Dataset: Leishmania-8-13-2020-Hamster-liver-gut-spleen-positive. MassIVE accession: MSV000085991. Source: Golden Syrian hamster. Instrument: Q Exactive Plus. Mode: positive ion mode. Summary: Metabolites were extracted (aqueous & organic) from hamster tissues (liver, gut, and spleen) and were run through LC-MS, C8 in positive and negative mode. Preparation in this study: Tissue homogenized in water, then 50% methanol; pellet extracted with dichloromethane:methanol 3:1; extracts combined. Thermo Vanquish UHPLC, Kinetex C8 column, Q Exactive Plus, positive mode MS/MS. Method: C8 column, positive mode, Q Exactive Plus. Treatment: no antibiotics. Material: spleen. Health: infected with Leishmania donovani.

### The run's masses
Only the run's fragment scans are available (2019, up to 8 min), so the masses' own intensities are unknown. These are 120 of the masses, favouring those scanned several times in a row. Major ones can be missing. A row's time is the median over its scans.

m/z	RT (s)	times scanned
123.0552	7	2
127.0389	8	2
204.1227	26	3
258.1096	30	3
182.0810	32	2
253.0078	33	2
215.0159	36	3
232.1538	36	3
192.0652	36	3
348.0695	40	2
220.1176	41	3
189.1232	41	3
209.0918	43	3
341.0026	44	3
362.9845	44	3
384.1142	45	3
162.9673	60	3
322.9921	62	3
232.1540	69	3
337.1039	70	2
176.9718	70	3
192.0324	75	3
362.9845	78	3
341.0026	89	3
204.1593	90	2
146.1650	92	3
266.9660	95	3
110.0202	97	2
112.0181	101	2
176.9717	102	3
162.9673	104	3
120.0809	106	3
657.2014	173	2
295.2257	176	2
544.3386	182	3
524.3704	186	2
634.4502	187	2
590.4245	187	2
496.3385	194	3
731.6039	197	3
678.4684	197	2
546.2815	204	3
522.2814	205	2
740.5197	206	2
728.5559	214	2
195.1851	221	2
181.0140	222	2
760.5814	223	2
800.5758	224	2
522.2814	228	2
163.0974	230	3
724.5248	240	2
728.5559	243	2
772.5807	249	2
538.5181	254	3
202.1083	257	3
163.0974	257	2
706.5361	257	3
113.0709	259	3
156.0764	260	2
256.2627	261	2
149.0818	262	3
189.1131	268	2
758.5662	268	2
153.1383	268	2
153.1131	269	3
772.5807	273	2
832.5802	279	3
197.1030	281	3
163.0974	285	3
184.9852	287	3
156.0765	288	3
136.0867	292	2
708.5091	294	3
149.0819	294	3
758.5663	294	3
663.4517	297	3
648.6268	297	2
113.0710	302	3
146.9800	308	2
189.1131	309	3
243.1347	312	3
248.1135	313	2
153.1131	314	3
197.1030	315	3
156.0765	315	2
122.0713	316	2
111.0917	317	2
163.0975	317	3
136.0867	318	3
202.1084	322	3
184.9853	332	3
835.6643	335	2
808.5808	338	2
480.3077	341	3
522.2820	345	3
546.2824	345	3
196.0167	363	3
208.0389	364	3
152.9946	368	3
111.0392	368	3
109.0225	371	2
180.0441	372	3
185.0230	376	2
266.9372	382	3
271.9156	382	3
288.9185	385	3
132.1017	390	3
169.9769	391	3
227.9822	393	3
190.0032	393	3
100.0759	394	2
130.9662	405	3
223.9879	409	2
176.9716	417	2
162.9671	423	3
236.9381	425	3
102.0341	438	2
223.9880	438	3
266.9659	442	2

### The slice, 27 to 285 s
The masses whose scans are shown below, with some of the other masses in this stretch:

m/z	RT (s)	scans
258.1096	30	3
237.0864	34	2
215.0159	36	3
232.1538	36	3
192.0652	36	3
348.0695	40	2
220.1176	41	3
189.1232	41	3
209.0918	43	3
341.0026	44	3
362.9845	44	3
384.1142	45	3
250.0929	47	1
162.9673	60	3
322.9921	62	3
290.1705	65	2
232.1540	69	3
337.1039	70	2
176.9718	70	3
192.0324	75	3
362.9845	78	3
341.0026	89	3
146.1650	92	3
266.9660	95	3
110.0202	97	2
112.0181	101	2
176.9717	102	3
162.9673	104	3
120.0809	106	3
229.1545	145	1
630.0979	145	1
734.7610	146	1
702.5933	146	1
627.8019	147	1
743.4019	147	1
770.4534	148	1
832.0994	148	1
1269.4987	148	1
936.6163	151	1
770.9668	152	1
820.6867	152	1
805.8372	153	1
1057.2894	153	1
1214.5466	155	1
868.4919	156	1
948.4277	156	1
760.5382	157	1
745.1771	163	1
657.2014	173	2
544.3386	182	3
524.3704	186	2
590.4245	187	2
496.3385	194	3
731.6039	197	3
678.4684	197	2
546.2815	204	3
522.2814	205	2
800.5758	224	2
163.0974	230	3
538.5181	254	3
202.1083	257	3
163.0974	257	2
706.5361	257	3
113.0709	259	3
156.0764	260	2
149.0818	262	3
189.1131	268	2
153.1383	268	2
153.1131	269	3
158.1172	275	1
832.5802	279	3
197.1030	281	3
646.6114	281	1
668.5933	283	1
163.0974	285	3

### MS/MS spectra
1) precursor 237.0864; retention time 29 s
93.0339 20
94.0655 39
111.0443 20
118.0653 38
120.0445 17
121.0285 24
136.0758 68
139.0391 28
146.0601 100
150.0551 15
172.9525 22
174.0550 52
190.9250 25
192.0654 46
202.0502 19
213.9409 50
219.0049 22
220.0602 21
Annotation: Formula C11H12N2O4, ion [M+H]+. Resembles Formylkynurenine (NC(CC(=O)c1ccccc1NC=O)C(=O)O) but not peak for peak; possibly an isomer.
Assigned peaks: m/z 94.0655 C6H8N+; m/z 118.0653 C8H8N+; m/z 120.0445 C7H6NO+; m/z 136.0758 C8H10NO+; m/z 146.0601 C9H8NO+; m/z 150.0551 C8H8NO2+; m/z 174.0550 C10H8NO2+; m/z 192.0654 C10H10NO3+; m/z 202.0502 C11H8NO3+; m/z 220.0602 C11H10NO4+

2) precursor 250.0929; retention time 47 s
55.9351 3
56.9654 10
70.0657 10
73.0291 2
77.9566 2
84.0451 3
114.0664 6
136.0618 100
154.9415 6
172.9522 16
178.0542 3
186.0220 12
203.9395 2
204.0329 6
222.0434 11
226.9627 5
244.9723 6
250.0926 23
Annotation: Composition C10H12N5O3+; not identified further. Another ion of the same compound would help confirm this. (p = 0.90).
Assigned peaks: m/z 70.0657 C4H8N+; m/z 114.0664 C4H8N3O+; m/z 136.0618 C5H6N5+; m/z 250.0926 C10H12N5O3+ precursor

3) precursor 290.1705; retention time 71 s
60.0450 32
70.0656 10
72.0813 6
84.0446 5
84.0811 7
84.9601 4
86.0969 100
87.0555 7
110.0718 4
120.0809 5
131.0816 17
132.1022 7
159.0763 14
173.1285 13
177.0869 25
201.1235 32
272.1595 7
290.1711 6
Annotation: Ion C12H24N3O5+, likely [M+H]+ of C12H23N3O5; structure open. (p = 0.96). Class: Polypeptides.
Chance of each structure for C12H23N3O5 [M+H]+: Ile-Ser-Ala, CCC(C)C(N)C(=O)NC(CO)C(=O)NC(C)C(=O)O 0.46; Leu-Ser-Ala, CC(C)CC(N)C(=O)NC(CO)C(=O)NC(C)C(=O)O 0.09; none of these 0.45
Assigned peaks: m/z 60.0450 C2H6NO+; m/z 70.0656 C4H8N+; m/z 72.0813 C4H10N+; m/z 84.0446 C4H6NO+; m/z 84.0811 C5H10N+; m/z 86.0969 C5H12N+; m/z 87.0555 C3H7N2O+; m/z 110.0718 C5H8N3+; m/z 120.0809 C8H10N+; m/z 131.0816 C5H11N2O2+; m/z 132.1022 C6H14NO2+; m/z 159.0763 C6H11N2O3+; m/z 173.1285 C8H17N2O2+; m/z 177.0869 C6H13N2O4+; m/z 201.1235 C9H17N2O3+; m/z 290.1711 C12H24N3O5+ precursor

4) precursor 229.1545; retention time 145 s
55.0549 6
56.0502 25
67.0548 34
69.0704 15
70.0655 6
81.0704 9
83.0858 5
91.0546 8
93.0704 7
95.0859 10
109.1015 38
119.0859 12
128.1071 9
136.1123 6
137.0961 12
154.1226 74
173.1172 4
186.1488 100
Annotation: Ion formula probably C11H21N2O3+. The call may need more than this one scan. (p = 0.59).
Chance of each structure for C11H20N2O3 [M+H]+: Desthiobiotin methyl ester, COC(=O)CCCCCC1NC(=O)NC1C 0.16; none of these 0.84
Assigned peaks: m/z 55.0549 C4H7+; m/z 56.0502 C3H6N+; m/z 67.0548 C5H7+; m/z 69.0704 C5H9+; m/z 70.0655 C4H8N+; m/z 81.0704 C6H9+; m/z 83.0858 C6H11+; m/z 91.0546 C7H7+; m/z 93.0704 C7H9+; m/z 95.0859 C7H11+; m/z 109.1015 C8H13+; m/z 119.0859 C9H11+; m/z 128.1071 C7H14NO+; m/z 136.1123 C9H14N+; m/z 137.0961 C9H13O+; m/z 154.1226 C9H16NO+; m/z 173.1172 C9H17O3+; m/z 186.1488 C10H20NO2+

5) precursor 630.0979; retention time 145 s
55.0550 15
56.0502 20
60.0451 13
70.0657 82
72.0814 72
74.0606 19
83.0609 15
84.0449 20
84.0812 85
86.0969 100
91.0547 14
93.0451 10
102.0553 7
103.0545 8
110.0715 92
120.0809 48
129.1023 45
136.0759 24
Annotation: Ion formula probably C25H26BrClN9O4+. (p = 0.56).
Assigned peaks: m/z 55.0550 C4H7+; m/z 56.0502 C3H6N+; m/z 60.0451 C2H6NO+; m/z 70.0657 C4H8N+; m/z 72.0814 C4H10N+; m/z 74.0606 C3H8NO+; m/z 83.0609 C4H7N2+; m/z 84.0449 C4H6NO+; m/z 84.0812 C5H10N+; m/z 86.0969 C5H12N+; m/z 91.0547 C7H7+; m/z 93.0451 C5H5N2+; m/z 102.0553 C4H8NO2+; m/z 103.0545 C8H7+; m/z 110.0715 C5H8N3+; m/z 120.0809 C8H10N+; m/z 129.1023 C6H13N2O+; m/z 136.0759 C8H10NO+

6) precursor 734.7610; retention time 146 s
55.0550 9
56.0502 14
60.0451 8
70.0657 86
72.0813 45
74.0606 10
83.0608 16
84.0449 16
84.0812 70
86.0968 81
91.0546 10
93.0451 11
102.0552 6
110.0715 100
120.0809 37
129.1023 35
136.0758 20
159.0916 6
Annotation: Low-mass fragments fit 159.0916 C10H11N2+, 120.0809 C8H10N+, 110.0715 C5H8N3+, 102.0552 C4H8NO2+, 93.0451 C5H5N2+, 91.0546 C7H7+, 86.0968 C5H12N+, 84.0812 C5H10N+, 84.0449 C4H6NO+, 83.0608 C4H7N2+, 74.0606 C3H8NO+, 72.0813 C4H10N+, 70.0657 C4H8N+, 60.0451 C2H6NO+, 56.0502 C3H6N+, 55.0550 C4H7+. Formula: undetermined. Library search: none.

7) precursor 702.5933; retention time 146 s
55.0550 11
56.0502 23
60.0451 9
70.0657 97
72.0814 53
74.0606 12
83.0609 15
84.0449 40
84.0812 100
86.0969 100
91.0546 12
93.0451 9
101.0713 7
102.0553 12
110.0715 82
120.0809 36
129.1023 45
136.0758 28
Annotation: Low-mass fragments fit 120.0809 C8H10N+, 110.0715 C5H8N3+, 102.0553 C4H8NO2+, 101.0713 C4H9N2O+, 93.0451 C5H5N2+, 91.0546 C7H7+, 86.0969 C5H12N+, 84.0812 C5H10N+, 84.0449 C4H6NO+, 83.0609 C4H7N2+, 74.0606 C3H8NO+, 72.0814 C4H10N+, 70.0657 C4H8N+, 60.0451 C2H6NO+, 56.0502 C3H6N+, 55.0550 C4H7+. Formula: undetermined. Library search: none.

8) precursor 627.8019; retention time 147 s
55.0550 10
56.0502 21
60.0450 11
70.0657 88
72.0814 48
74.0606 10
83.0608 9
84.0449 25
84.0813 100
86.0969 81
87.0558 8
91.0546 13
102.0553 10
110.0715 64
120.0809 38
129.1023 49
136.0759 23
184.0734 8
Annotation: Low-mass fragments fit 120.0809 C8H10N+, 110.0715 C5H8N3+, 102.0553 C4H8NO2+, 91.0546 C7H7+, 87.0558 C3H7N2O+, 86.0969 C5H12N+, 84.0813 C5H10N+, 84.0449 C4H6NO+, 83.0608 C4H7N2+, 74.0606 C3H8NO+, 72.0814 C4H10N+, 70.0657 C4H8N+, 60.0450 C2H6NO+, 56.0502 C3H6N+, 55.0550 C4H7+. Formula: undetermined. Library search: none.

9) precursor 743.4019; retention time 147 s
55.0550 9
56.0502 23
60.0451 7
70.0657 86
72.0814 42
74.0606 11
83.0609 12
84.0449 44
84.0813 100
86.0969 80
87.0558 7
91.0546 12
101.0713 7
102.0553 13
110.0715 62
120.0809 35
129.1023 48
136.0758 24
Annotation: Low-mass fragments fit 120.0809 C8H10N+, 110.0715 C5H8N3+, 102.0553 C4H8NO2+, 101.0713 C4H9N2O+, 91.0546 C7H7+, 87.0558 C3H7N2O+, 86.0969 C5H12N+, 84.0813 C5H10N+, 84.0449 C4H6NO+, 83.0609 C4H7N2+, 74.0606 C3H8NO+, 72.0814 C4H10N+, 70.0657 C4H8N+, 60.0451 C2H6NO+, 56.0502 C3H6N+, 55.0550 C4H7+. Formula: undetermined. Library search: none.

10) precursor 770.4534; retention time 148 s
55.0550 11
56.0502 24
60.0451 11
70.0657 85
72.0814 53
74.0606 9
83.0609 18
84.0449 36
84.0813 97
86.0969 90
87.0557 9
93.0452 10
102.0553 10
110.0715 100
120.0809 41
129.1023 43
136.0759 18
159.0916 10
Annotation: Low-mass fragments fit 159.0916 C10H11N2+, 120.0809 C8H10N+, 110.0715 C5H8N3+, 102.0553 C4H8NO2+, 93.0452 C5H5N2+, 87.0557 C3H7N2O+, 86.0969 C5H12N+, 84.0813 C5H10N+, 84.0449 C4H6NO+, 83.0609 C4H7N2+, 74.0606 C3H8NO+, 72.0814 C4H10N+, 70.0657 C4H8N+, 60.0451 C2H6NO+, 56.0502 C3H6N+, 55.0550 C4H7+. Formula: undetermined. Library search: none.

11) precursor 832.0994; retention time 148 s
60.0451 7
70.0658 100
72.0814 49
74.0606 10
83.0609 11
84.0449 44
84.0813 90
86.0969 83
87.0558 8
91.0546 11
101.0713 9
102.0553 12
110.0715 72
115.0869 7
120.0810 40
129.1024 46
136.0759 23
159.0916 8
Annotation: Low-mass fragments fit 159.0916 C10H11N2+, 120.0810 C8H10N+, 115.0869 C5H11N2O+, 110.0715 C5H8N3+, 102.0553 C4H8NO2+, 101.0713 C4H9N2O+, 91.0546 C7H7+, 87.0558 C3H7N2O+, 86.0969 C5H12N+, 84.0813 C5H10N+, 84.0449 C4H6NO+, 83.0609 C4H7N2+, 74.0606 C3H8NO+, 72.0814 C4H10N+, 70.0658 C4H8N+, 60.0451 C2H6NO+. Formula: undetermined. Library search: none.

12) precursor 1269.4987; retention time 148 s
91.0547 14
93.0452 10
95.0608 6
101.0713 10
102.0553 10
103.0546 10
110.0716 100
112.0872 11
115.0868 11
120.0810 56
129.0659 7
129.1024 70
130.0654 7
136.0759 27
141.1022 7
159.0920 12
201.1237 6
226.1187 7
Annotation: Low-mass fragments fit 159.0920 C10H11N2+, 130.0654 C9H8N+, 129.0659 C5H9N2O2+, 120.0810 C8H10N+, 115.0868 C5H11N2O+, 103.0546 C8H7+, 102.0553 C4H8NO2+, 101.0713 C4H9N2O+, 95.0608 C5H7N2+, 93.0452 C5H5N2+, 91.0547 C7H7+. Formula: undetermined. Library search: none.

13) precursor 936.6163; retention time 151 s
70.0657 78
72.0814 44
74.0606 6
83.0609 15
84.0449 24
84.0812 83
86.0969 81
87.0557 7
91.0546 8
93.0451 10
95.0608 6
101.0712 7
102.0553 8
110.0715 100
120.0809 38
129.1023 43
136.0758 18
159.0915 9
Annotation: Low-mass fragments fit 159.0915 C10H11N2+, 120.0809 C8H10N+, 110.0715 C5H8N3+, 102.0553 C4H8NO2+, 101.0712 C4H9N2O+, 95.0608 C5H7N2+, 93.0451 C5H5N2+, 91.0546 C7H7+, 87.0557 C3H7N2O+, 86.0969 C5H12N+, 84.0812 C5H10N+, 84.0449 C4H6NO+, 83.0609 C4H7N2+, 74.0606 C3H8NO+, 72.0814 C4H10N+, 70.0657 C4H8N+. Formula: undetermined. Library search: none.

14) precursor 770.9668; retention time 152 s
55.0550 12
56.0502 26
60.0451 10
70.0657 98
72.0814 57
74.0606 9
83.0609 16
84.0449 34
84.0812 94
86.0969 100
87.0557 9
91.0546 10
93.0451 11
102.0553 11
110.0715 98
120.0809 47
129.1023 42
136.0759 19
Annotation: Low-mass fragments fit 120.0809 C8H10N+, 110.0715 C5H8N3+, 102.0553 C4H8NO2+, 93.0451 C5H5N2+, 91.0546 C7H7+, 87.0557 C3H7N2O+, 86.0969 C5H12N+, 84.0812 C5H10N+, 84.0449 C4H6NO+, 83.0609 C4H7N2+, 74.0606 C3H8NO+, 72.0814 C4H10N+, 70.0657 C4H8N+, 60.0451 C2H6NO+, 56.0502 C3H6N+, 55.0550 C4H7+. Formula: undetermined. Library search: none.

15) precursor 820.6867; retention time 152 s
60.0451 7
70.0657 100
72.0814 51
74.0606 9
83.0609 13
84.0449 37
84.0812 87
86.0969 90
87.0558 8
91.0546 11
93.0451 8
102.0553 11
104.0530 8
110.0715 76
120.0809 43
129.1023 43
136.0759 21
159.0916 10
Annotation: Low-mass fragments fit 159.0916 C10H11N2+, 120.0809 C8H10N+, 110.0715 C5H8N3+, 102.0553 C4H8NO2+, 93.0451 C5H5N2+, 91.0546 C7H7+, 87.0558 C3H7N2O+, 86.0969 C5H12N+, 84.0812 C5H10N+, 84.0449 C4H6NO+, 83.0609 C4H7N2+, 74.0606 C3H8NO+, 72.0814 C4H10N+, 70.0657 C4H8N+, 60.0451 C2H6NO+. Formula: undetermined. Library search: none.

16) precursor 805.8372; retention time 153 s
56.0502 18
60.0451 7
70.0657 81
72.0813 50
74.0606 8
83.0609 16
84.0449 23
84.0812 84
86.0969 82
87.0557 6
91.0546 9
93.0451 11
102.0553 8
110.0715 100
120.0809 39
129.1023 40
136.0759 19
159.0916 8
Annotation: Low-mass fragments fit 159.0916 C10H11N2+, 120.0809 C8H10N+, 110.0715 C5H8N3+, 102.0553 C4H8NO2+, 93.0451 C5H5N2+, 91.0546 C7H7+, 87.0557 C3H7N2O+, 86.0969 C5H12N+, 84.0812 C5H10N+, 84.0449 C4H6NO+, 83.0609 C4H7N2+, 74.0606 C3H8NO+, 72.0813 C4H10N+, 70.0657 C4H8N+, 60.0451 C2H6NO+, 56.0502 C3H6N+. Formula: undetermined. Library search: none.

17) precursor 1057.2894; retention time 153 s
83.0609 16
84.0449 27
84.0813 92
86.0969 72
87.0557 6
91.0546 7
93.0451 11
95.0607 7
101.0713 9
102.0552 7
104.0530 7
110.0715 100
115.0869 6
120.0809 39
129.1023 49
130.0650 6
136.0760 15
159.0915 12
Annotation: Low-mass fragments fit 159.0915 C10H11N2+, 130.0650 C9H8N+, 120.0809 C8H10N+, 115.0869 C5H11N2O+, 110.0715 C5H8N3+, 102.0552 C4H8NO2+, 101.0713 C4H9N2O+, 95.0607 C5H7N2+, 93.0451 C5H5N2+, 91.0546 C7H7+, 87.0557 C3H7N2O+, 86.0969 C5H12N+, 84.0813 C5H10N+, 84.0449 C4H6NO+, 83.0609 C4H7N2+. Formula: undetermined. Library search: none.

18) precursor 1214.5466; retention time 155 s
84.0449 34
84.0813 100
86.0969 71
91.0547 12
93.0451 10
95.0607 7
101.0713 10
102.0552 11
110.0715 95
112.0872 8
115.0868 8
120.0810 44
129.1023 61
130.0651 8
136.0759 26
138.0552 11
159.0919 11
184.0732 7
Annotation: Low-mass fragments fit 159.0919 C10H11N2+, 130.0651 C9H8N+, 120.0810 C8H10N+, 115.0868 C5H11N2O+, 110.0715 C5H8N3+, 102.0552 C4H8NO2+, 101.0713 C4H9N2O+, 95.0607 C5H7N2+, 93.0451 C5H5N2+, 91.0547 C7H7+, 86.0969 C5H12N+, 84.0813 C5H10N+, 84.0449 C4H6NO+. Formula: undetermined. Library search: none.

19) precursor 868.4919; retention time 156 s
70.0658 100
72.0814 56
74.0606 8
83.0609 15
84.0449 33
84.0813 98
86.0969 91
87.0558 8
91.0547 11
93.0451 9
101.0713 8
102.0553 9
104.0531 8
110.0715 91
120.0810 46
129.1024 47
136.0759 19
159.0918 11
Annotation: Low-mass fragments fit 159.0918 C10H11N2+, 120.0810 C8H10N+, 110.0715 C5H8N3+, 102.0553 C4H8NO2+, 101.0713 C4H9N2O+, 93.0451 C5H5N2+, 91.0547 C7H7+, 87.0558 C3H7N2O+, 86.0969 C5H12N+, 84.0813 C5H10N+, 84.0449 C4H6NO+, 83.0609 C4H7N2+, 74.0606 C3H8NO+, 72.0814 C4H10N+, 70.0658 C4H8N+. Formula: undetermined. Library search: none.

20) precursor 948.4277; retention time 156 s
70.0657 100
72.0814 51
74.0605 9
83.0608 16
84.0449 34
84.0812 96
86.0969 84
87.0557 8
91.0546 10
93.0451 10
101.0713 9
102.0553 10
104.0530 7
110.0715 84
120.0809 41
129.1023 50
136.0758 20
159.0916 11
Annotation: Low-mass fragments fit 159.0916 C10H11N2+, 120.0809 C8H10N+, 110.0715 C5H8N3+, 102.0553 C4H8NO2+, 101.0713 C4H9N2O+, 93.0451 C5H5N2+, 91.0546 C7H7+, 87.0557 C3H7N2O+, 86.0969 C5H12N+, 84.0812 C5H10N+, 84.0449 C4H6NO+, 83.0608 C4H7N2+, 74.0605 C3H8NO+, 72.0814 C4H10N+, 70.0657 C4H8N+. Formula: undetermined. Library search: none.

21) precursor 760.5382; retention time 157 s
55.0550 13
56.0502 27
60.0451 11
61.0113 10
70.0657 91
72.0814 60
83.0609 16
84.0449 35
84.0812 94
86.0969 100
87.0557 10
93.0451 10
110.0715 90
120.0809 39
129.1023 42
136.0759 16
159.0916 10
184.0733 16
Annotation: Low-mass fragments fit 159.0916 C10H11N2+, 120.0809 C8H10N+, 110.0715 C5H8N3+, 93.0451 C5H5N2+, 87.0557 C3H7N2O+, 86.0969 C5H12N+, 84.0812 C5H10N+, 84.0449 C4H6NO+, 83.0609 C4H7N2+, 72.0814 C4H10N+, 70.0657 C4H8N+, 60.0451 C2H6NO+, 56.0502 C3H6N+, 55.0550 C4H7+. Formula: undetermined. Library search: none.

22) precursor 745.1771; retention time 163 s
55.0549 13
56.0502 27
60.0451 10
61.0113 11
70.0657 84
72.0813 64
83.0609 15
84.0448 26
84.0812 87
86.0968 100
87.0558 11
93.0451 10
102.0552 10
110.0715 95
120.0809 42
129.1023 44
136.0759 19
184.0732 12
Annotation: Low-mass fragments fit 120.0809 C8H10N+, 110.0715 C5H8N3+, 102.0552 C4H8NO2+, 93.0451 C5H5N2+, 87.0558 C3H7N2O+, 86.0968 C5H12N+, 84.0812 C5H10N+, 84.0448 C4H6NO+, 83.0609 C4H7N2+, 72.0813 C4H10N+, 70.0657 C4H8N+, 60.0451 C2H6NO+, 56.0502 C3H6N+, 55.0549 C4H7+. Formula: undetermined. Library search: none.

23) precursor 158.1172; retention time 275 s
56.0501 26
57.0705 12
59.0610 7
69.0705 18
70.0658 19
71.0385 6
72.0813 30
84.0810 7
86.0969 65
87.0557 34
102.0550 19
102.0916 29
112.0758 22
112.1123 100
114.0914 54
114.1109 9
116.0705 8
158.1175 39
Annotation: Ion C8H16NO2+, likely [M+H]+ of C8H15NO2; structure open. (p = 0.84).
Chance of each structure for C8H15NO2 [M+H]+: 2-(ethenylamino)-4-methylpentanoic acid, C=CNC(CC(C)C)C(=O)O 0.12; 2-methyl-4-(2-methylpropyl)-1,3-oxazolidin-5-one, CC(C)CC1NC(C)OC1=O 0.04; none of these 0.84
Assigned peaks: m/z 56.0501 C3H6N+; m/z 57.0705 C4H9+; m/z 69.0705 C5H9+; m/z 70.0658 C4H8N+; m/z 72.0813 C4H10N+; m/z 84.0810 C5H10N+; m/z 86.0969 C5H12N+; m/z 102.0550 C4H8NO2+; m/z 102.0916 C5H12NO+; m/z 112.0758 C6H10NO+; m/z 112.1123 C7H14N+; m/z 114.0914 C6H12NO+; m/z 116.0705 C5H10NO2+; m/z 158.1175 C8H16NO2+ precursor

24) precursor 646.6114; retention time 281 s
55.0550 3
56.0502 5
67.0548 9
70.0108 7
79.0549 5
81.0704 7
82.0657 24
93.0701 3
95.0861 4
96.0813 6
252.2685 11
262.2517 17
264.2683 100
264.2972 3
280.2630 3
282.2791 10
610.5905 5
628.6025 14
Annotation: ceramide; Cer 18:1;O2/24:2; C42H79NO3; [M+H]+. Double-bond positions are not determined.
Assigned peaks: m/z 56.0502 C3H6N+; m/z 67.0548 C5H7+; m/z 79.0549 C6H7+; m/z 81.0704 C6H9+; m/z 82.0657 C5H8N+; m/z 95.0861 C7H11+; m/z 96.0813 C6H10N+; m/z 252.2685 C17H34N+; m/z 264.2683 C18H34N+; m/z 282.2791 C18H36NO+; m/z 610.5905 C42H76NO+; m/z 628.6025 C42H78NO2+

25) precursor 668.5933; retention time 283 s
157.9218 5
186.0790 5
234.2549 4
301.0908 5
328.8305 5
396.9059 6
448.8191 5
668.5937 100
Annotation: Elutes with scan 24, and together they fit one molecule, C42H79NO3, as [M+H]+ there and [M+Na]+ here. That would make the ion C42H79NNaO3+.

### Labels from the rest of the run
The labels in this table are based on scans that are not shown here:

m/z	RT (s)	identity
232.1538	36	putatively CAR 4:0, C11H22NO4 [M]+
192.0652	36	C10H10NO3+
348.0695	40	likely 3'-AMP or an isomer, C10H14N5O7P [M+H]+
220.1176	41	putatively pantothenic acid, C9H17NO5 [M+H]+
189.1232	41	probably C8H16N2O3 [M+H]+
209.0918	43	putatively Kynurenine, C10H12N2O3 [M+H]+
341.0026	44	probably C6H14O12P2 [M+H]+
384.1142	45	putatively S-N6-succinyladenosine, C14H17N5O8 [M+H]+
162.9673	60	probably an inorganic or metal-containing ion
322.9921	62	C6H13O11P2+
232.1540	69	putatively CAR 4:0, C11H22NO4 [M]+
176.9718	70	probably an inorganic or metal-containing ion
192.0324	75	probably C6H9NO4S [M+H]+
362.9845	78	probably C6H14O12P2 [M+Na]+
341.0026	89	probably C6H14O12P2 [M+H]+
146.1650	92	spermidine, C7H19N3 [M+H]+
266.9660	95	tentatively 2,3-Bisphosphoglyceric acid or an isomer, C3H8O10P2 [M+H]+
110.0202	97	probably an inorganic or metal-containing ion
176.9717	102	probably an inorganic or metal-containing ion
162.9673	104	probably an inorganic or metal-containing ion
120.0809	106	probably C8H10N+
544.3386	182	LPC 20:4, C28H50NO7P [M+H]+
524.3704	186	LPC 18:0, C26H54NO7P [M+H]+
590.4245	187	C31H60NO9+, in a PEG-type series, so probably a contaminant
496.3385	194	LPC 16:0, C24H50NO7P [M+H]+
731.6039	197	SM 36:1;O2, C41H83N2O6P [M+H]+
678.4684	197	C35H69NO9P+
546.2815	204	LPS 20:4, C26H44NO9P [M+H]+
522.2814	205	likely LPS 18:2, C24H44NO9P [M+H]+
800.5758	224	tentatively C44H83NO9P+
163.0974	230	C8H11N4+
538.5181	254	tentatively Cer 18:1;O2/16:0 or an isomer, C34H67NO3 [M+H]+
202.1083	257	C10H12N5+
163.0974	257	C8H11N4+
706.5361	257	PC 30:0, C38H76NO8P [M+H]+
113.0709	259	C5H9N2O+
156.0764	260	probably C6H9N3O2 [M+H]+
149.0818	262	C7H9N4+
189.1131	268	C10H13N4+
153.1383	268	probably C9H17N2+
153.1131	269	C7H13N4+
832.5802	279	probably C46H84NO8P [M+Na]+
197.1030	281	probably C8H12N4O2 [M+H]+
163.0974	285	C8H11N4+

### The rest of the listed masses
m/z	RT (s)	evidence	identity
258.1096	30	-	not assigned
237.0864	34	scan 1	tentatively Formylkynurenine or an isomer, C11H12N2O4 [M+H]+
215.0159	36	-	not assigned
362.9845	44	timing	probably [M+Na]+ of the molecule that gives 341.0026 (C6H14O12P2)
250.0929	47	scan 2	probably C10H12N5O3+
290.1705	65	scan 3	probably C12H23N3O5 [M+H]+
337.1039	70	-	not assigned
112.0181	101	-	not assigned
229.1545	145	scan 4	tentatively C11H21N2O3+
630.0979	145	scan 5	tentatively C25H26BrClN9O4+
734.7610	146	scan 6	not assigned
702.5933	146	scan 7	not assigned
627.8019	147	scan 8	not assigned
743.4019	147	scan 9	not assigned
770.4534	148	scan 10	not assigned
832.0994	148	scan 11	not assigned
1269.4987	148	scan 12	not assigned
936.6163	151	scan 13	not assigned
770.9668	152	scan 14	not assigned
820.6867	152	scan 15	not assigned
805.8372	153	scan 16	not assigned
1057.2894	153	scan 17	not assigned
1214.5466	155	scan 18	not assigned
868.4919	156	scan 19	not assigned
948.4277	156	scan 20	not assigned
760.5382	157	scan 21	not assigned
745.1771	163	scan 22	not assigned
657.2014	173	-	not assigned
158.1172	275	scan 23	probably C8H15NO2 [M+H]+
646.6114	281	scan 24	Cer 18:1;O2/24:2, C42H79NO3 [M+H]+
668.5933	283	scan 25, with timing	probably [M+Na]+ of the molecule that gives 646.6114 (Cer 18:1;O2/24:2)

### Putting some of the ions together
- At 44 s, 2 masses probably come from one molecule, C6H14O12P2: 341.0026 [M+H]+ and 362.9845 [M+Na]+.
- At 281 s, 2 masses probably come from one molecule, Cer 18:1;O2/24:2 (C42H79NO3): 646.6114 [M+H]+ and 668.5933 [M+Na]+.